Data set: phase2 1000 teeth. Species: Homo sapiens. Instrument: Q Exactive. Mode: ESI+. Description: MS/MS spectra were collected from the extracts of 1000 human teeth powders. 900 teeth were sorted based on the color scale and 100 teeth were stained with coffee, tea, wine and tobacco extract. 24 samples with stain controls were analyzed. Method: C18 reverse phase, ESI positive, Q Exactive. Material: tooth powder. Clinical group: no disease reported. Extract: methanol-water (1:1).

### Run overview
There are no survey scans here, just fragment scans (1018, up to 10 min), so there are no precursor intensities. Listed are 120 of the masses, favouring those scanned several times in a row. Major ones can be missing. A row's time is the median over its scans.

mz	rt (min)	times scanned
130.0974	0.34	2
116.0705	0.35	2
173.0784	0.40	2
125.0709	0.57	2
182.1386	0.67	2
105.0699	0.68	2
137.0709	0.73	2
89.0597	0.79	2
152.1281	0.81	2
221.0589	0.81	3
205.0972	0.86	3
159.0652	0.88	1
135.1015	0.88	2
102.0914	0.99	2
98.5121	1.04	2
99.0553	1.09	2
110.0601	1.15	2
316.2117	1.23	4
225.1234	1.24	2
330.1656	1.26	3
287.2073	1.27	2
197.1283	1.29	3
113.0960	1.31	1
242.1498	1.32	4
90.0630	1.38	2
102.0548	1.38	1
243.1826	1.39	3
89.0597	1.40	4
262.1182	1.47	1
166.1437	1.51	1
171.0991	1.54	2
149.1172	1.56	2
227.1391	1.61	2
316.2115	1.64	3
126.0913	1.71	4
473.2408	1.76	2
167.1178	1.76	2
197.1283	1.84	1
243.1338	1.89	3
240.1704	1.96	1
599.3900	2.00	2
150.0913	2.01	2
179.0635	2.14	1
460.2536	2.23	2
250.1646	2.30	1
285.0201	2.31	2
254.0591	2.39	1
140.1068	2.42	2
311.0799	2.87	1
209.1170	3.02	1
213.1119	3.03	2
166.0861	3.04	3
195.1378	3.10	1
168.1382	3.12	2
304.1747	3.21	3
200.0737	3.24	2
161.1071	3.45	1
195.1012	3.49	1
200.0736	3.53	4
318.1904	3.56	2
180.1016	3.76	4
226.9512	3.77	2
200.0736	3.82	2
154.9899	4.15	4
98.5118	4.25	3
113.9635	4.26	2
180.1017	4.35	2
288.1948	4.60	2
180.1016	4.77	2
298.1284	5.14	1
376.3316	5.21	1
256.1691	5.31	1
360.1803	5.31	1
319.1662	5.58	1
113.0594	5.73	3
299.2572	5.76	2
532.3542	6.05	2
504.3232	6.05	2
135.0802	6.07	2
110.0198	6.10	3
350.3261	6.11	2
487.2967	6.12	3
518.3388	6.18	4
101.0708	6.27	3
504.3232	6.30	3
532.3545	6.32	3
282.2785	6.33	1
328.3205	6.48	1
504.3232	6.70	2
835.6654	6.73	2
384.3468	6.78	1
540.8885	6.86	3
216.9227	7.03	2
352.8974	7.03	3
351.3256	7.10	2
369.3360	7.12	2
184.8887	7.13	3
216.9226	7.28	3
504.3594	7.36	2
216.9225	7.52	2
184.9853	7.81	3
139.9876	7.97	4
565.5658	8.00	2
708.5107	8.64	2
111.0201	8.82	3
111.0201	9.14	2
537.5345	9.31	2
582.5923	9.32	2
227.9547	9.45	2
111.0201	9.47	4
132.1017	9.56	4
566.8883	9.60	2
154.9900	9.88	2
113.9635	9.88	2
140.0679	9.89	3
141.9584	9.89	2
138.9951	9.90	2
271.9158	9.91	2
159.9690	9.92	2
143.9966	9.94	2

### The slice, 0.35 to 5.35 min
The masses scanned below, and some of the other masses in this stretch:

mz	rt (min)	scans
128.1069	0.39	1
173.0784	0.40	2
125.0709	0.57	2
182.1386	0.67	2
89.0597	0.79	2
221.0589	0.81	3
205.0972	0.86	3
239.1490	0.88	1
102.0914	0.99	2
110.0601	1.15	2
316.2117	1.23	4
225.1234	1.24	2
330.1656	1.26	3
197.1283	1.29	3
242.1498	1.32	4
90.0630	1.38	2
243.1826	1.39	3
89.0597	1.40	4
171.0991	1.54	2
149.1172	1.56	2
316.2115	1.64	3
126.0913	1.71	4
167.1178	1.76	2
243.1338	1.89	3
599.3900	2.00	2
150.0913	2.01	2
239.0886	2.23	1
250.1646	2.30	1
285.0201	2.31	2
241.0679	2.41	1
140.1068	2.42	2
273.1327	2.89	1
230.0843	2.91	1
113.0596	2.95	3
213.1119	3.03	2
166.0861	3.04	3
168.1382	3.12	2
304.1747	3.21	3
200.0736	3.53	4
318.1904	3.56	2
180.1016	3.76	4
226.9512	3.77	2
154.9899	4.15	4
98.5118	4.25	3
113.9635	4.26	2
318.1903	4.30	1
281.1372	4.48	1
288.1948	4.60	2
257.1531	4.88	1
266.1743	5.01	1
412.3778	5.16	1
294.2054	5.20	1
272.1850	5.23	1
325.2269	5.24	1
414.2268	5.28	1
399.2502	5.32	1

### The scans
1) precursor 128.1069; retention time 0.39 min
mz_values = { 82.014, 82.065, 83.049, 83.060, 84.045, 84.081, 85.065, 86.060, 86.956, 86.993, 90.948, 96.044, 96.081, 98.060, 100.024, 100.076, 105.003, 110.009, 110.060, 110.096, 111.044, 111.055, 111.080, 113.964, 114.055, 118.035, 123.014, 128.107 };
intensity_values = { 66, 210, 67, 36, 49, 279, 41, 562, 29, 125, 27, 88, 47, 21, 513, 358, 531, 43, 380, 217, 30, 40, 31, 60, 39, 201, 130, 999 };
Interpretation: Ion C7H14NO+, likely [M+H]+ of C7H13NO; structure open.

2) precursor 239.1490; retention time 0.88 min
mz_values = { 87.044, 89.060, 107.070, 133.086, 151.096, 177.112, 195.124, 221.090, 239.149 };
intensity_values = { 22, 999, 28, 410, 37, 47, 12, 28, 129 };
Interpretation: [M+H]+ of C10H22O6, probably pentaethylene glycol, OCCOCCOCCOCCOCCO. Likely class: Organooxygen compounds.
Candidates for C10H22O6 [M+H]+, with the chance of each:
  pentaethylene glycol, OCCOCCOCCOCCOCCO: 90%
  none of these: 10%
Peak formulas, by exact mass:
  239.149 C10H23O6+ (precursor)
  177.112 C8H17O4+ (loss of C2H6O2)
  133.086 C6H13O3+
  89.060 C4H9O2+

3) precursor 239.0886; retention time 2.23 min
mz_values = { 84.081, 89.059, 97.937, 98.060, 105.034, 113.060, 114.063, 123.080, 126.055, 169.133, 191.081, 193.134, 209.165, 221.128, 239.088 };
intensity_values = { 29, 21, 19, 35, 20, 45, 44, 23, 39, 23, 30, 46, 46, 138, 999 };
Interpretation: By mass alone: 89.059 C4H9O2+, 84.081 C5H10N+. Commonly read as 84.081 (lysine or pipecolate immonium), though other structures fit.

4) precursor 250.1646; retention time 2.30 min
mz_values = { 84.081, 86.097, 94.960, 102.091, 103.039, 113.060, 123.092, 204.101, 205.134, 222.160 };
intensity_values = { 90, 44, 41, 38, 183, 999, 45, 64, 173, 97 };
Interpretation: By mass alone: 103.039 C4H7O3+, 84.081 C5H10N+. Formula candidates: C11H24NO5+ 0.44.

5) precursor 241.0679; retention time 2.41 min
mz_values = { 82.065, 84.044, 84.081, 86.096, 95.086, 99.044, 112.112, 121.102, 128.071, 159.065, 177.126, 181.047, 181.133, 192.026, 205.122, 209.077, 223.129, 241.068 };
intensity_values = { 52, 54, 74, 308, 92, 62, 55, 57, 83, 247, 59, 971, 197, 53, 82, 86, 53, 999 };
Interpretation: Precursor loses C2H4O2 to 181.047. By mass alone: 99.044 C5H7O2+, 84.044 C4H6NO+, 82.065 C5H8N+.

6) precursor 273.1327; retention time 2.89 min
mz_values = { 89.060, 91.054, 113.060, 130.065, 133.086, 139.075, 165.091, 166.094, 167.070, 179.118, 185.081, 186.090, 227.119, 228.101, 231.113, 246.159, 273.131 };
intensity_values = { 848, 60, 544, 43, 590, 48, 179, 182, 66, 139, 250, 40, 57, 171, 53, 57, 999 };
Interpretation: Formula candidates: C13H21O6+ 0.55. If right, neutral C13H20O6, [M+H]+. Under C13H21O6+: peaks explained: 185.081 C9H13O4+, 167.070 C9H11O3+, 165.091 C10H13O2+, 139.075 C8H11O2+, 133.086 C6H13O3+, 113.060 C6H9O2+, 91.054 C7H7+, 89.060 C4H9O2+.

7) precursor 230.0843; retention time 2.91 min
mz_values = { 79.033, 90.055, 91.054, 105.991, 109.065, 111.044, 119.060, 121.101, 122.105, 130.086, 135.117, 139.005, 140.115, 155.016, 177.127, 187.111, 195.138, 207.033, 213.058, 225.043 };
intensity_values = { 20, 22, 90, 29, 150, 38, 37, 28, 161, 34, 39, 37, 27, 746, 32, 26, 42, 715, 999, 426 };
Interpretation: Likely siloxane background ion.

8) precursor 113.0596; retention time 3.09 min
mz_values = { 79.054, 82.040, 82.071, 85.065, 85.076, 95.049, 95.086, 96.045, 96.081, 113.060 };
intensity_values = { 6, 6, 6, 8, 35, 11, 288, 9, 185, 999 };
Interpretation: Best ion formula, uncertain: C6H9O2+.

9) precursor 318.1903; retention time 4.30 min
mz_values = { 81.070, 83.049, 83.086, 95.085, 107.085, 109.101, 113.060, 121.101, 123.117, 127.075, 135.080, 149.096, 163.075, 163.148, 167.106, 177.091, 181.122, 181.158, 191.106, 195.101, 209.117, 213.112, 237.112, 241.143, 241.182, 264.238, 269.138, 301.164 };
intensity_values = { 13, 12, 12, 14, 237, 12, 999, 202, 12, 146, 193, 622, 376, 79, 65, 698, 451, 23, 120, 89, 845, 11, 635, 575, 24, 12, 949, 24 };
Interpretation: Ion C15H28NO6+, likely [M+NH4]+ of C15H24O6; structure open.
Peak formulas, by exact mass:
  269.138 C14H21O5+
  241.143 C13H21O4+ (loss of C2H7NO2)
  237.112 C13H17O4+
  209.117 C12H17O3+
  191.106 C12H15O2+
  181.122 C11H17O2+
  167.106 C10H15O2+
  163.148 C12H19+
  163.075 C10H11O2+
  149.096 C10H13O+
  135.080 C9H11O+
  127.075 C7H11O2+
  121.101 C9H13+
  113.060 C6H9O2+
  107.085 C8H11+

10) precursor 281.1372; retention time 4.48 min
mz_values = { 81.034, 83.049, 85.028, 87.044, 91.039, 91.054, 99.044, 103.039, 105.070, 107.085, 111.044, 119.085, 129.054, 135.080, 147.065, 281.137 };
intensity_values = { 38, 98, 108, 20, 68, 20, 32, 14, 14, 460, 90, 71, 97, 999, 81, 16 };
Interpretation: The ion is C15H21O5+.
Candidates for C15H22O6 [M+H-H2O]+, with the chance of each:
  Cc1ccc(C2OC(CO)C(O)C(C(O)CO)O2)cc1C: 9%
  Cc1ccc(C2OCC(O)C(C(O)C(O)CO)O2)c(C)c1: 5%
  none of these: 86%
Peak formulas, by exact mass:
  281.137 C15H21O5+ (precursor)
  147.065 C6H11O4+
  135.080 C9H11O+
  129.054 C6H9O3+
  119.085 C9H11+
  111.044 C6H7O2+
  107.085 C8H11+
  91.039 C3H7O3+
  85.028 C4H5O2+
  83.049 C5H7O+

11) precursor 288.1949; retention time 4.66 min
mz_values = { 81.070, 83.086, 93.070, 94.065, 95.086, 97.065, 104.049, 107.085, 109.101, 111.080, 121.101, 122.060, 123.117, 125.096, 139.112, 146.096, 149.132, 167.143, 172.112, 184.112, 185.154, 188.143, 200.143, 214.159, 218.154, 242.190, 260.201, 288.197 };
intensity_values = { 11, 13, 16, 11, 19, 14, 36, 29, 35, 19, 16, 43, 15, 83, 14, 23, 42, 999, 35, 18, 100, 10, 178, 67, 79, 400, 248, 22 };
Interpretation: The ion is C18H26NO2+.
Peak formulas, by exact mass:
  288.197 C18H26NO2+ (precursor)
  260.201 C17H26NO+ (loss of CO)
  242.190 C17H24N+ (loss of CH2O2)
  218.154 C14H20NO+ (loss of C4H6O)
  214.159 C15H20N+ (loss of C3H6O2)
  200.143 C14H18N+ (loss of C4H8O2)
  185.154 C11H21O2+
  167.143 C11H19O+
  149.132 C11H17+
  125.096 C8H13O+
  122.060 C7H8NO+

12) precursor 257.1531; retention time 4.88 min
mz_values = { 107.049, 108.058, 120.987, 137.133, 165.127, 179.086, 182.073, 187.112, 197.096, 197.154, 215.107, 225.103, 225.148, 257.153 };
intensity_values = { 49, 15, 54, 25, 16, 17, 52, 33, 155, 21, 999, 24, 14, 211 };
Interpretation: The ion is C17H21O2+. Likely class: Prenol lipids.
Peak formulas, by exact mass:
  257.153 C17H21O2+ (precursor)
  215.107 C14H15O2+ (loss of C3H6)
  197.096 C14H13O+ (loss of C3H8O)
  107.049 C7H7O+

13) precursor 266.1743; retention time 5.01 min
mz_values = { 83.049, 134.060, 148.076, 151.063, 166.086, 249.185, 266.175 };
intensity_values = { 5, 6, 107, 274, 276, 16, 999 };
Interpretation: Ion C15H24NO3+, likely [M+H]+ of C15H23NO3; structure open. Likely class: Benzene and substituted derivatives.
Candidates for C15H23NO3 [M+H]+, with the chance of each:
  2-butoxyethyl 4-(dimethylamino)benzoate, CCCCOCCOC(=O)c1ccc(N(C)C)cc1: 46%
  6-hydroxyhexyl 4-(dimethylamino)benzoate, CN(C)c1ccc(C(=O)OCCCCCCO)cc1: 23%
  none of these: 31%
Peak formulas, by exact mass:
  266.175 C15H24NO3+ (precursor)
  166.086 C9H12NO2+
  151.063 C8H9NO2+•
  148.076 C9H10NO+

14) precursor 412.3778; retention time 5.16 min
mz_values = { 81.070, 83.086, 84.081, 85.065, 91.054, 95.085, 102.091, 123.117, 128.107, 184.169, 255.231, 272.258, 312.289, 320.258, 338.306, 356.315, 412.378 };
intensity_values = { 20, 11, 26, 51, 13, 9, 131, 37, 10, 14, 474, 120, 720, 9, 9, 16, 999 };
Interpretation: Ion C25H50NO3+, likely [M+H]+ of C25H49NO3; structure open. Likely class: Fatty Acyls.
Candidates for C25H49NO3 [M+H]+, with the chance of each:
  CCCCCCCCCCCCCC(=O)OCCN1C(C)(C)CC(O)CC1(C)C (in silico): 18%
  none of these: 82%
Peak formulas, by exact mass:
  412.378 C25H50NO3+ (precursor)
  312.289 C19H38NO2+
  272.258 C16H34NO2+
  255.231 C16H31O2+
  123.117 C9H15+
  102.091 C5H12NO+
  85.065 C5H9O+

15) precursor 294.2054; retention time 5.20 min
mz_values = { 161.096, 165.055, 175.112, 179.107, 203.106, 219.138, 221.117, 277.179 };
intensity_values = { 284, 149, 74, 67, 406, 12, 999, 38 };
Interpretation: The ion is C17H28NO3+. Likely class: Benzene and substituted derivatives.
Peak formulas, by exact mass:
  221.117 C13H17O3+ (loss of C4H11N)
  179.107 C11H15O2+
  175.112 C12H15O+
  165.055 C9H9O3+
  161.096 C11H13O+

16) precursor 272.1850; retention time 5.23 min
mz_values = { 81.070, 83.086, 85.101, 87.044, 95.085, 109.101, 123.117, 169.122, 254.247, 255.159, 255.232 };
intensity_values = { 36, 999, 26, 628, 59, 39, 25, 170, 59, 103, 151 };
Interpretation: The ion is C14H26NO4+.
Peak formulas, by exact mass:
  255.159 C14H23O4+ (loss of NH3)
  169.122 C10H17O2+
  95.085 C7H11+
  87.044 C4H7O2+
  83.086 C6H11+

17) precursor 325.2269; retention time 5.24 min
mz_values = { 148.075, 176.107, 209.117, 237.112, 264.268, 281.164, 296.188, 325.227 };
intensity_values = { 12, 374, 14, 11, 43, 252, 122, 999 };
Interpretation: The ion is C21H29N2O+. Likely class: Benzene and substituted derivatives.
Peak formulas, by exact mass:
  325.227 C21H29N2O+ (precursor)
  296.188 C19H24N2O+•
  281.164 C18H21N2O+ (loss of C3H8)
  176.107 C11H14NO+

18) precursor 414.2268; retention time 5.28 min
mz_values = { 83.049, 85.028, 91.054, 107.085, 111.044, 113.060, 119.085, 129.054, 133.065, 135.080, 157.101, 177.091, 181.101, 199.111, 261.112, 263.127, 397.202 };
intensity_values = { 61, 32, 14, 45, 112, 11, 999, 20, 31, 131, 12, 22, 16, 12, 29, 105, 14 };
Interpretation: The ion is C24H32NO5+.
Peak formulas, by exact mass:
  263.127 C15H19O4+
  135.080 C9H11O+
  119.085 C9H11+
  111.044 C6H7O2+
  107.085 C8H11+
  83.049 C5H7O+

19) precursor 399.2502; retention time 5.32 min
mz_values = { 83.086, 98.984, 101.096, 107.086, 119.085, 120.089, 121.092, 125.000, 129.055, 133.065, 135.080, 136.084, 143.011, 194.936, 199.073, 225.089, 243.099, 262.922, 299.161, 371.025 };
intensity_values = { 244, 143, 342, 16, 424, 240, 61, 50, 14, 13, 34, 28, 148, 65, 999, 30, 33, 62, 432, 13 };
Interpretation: Level 3: C18H39O7P | [M+H]+ | Tri(butoxyethyl)phosphate or isomer | CCCCOCCOP(=O)(OCCOCCCC)OCCOCCCC. Belongs to Organic acids and derivatives > Organic phosphoric acids and derivatives.
Peak formulas, by exact mass:
  299.161 C12H28O6P+
  243.099 C8H20O6P+
  225.089 C8H18O5P+
  199.073 C6H16O5P+
  143.011 C2H8O5P+
  125.000 C2H6O4P+
  101.096 C6H13O+
  98.984 H4O4P+
  83.086 C6H11+

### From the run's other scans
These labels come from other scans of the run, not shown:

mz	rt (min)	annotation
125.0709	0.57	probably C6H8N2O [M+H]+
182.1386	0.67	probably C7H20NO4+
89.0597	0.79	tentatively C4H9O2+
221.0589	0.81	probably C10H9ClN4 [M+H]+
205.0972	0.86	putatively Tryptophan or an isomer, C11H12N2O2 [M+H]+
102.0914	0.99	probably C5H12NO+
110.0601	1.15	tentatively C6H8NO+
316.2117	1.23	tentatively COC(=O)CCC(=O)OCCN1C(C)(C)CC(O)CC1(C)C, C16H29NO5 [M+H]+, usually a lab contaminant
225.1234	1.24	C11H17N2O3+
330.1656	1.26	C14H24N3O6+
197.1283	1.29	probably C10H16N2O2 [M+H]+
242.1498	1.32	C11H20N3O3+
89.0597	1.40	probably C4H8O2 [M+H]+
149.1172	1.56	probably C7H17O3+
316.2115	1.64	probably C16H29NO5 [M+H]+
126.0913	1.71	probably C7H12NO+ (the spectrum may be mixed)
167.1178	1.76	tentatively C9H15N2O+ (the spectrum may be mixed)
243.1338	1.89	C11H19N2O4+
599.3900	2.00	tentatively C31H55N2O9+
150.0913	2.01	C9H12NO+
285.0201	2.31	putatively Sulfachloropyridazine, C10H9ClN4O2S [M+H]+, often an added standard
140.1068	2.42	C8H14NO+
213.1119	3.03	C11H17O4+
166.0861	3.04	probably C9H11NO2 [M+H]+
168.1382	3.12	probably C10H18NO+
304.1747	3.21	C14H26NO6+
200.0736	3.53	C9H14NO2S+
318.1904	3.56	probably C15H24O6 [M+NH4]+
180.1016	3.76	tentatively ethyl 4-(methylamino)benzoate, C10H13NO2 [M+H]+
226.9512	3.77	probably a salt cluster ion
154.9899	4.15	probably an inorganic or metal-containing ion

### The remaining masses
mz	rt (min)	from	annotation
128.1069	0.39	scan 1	probably C7H13NO [M+H]+
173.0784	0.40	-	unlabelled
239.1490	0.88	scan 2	likely pentaethylene glycol, C10H22O6 [M+H]+, usually a lab contaminant
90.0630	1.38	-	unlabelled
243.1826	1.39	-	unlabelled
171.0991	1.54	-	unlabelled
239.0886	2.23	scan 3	unlabelled
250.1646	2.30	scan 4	unlabelled
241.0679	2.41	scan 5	unlabelled
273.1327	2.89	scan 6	unlabelled
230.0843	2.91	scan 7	probably a siloxane background ion
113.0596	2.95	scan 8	tentatively C6H9O2+
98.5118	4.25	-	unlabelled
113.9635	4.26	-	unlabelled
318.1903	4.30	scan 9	probably C15H24O6 [M+NH4]+
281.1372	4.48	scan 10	C15H21O5+
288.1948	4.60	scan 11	C18H26NO2+
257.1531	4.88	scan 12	C17H21O2+
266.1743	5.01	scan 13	probably C15H23NO3 [M+H]+
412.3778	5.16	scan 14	probably C25H49NO3 [M+H]+
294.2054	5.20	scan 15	C17H28NO3+
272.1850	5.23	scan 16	C14H26NO4+
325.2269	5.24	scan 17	C21H29N2O+
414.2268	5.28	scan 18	C24H32NO5+
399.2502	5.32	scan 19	tentatively Tri(butoxyethyl)phosphate or an isomer, C18H39O7P [M+H]+, usually a lab contaminant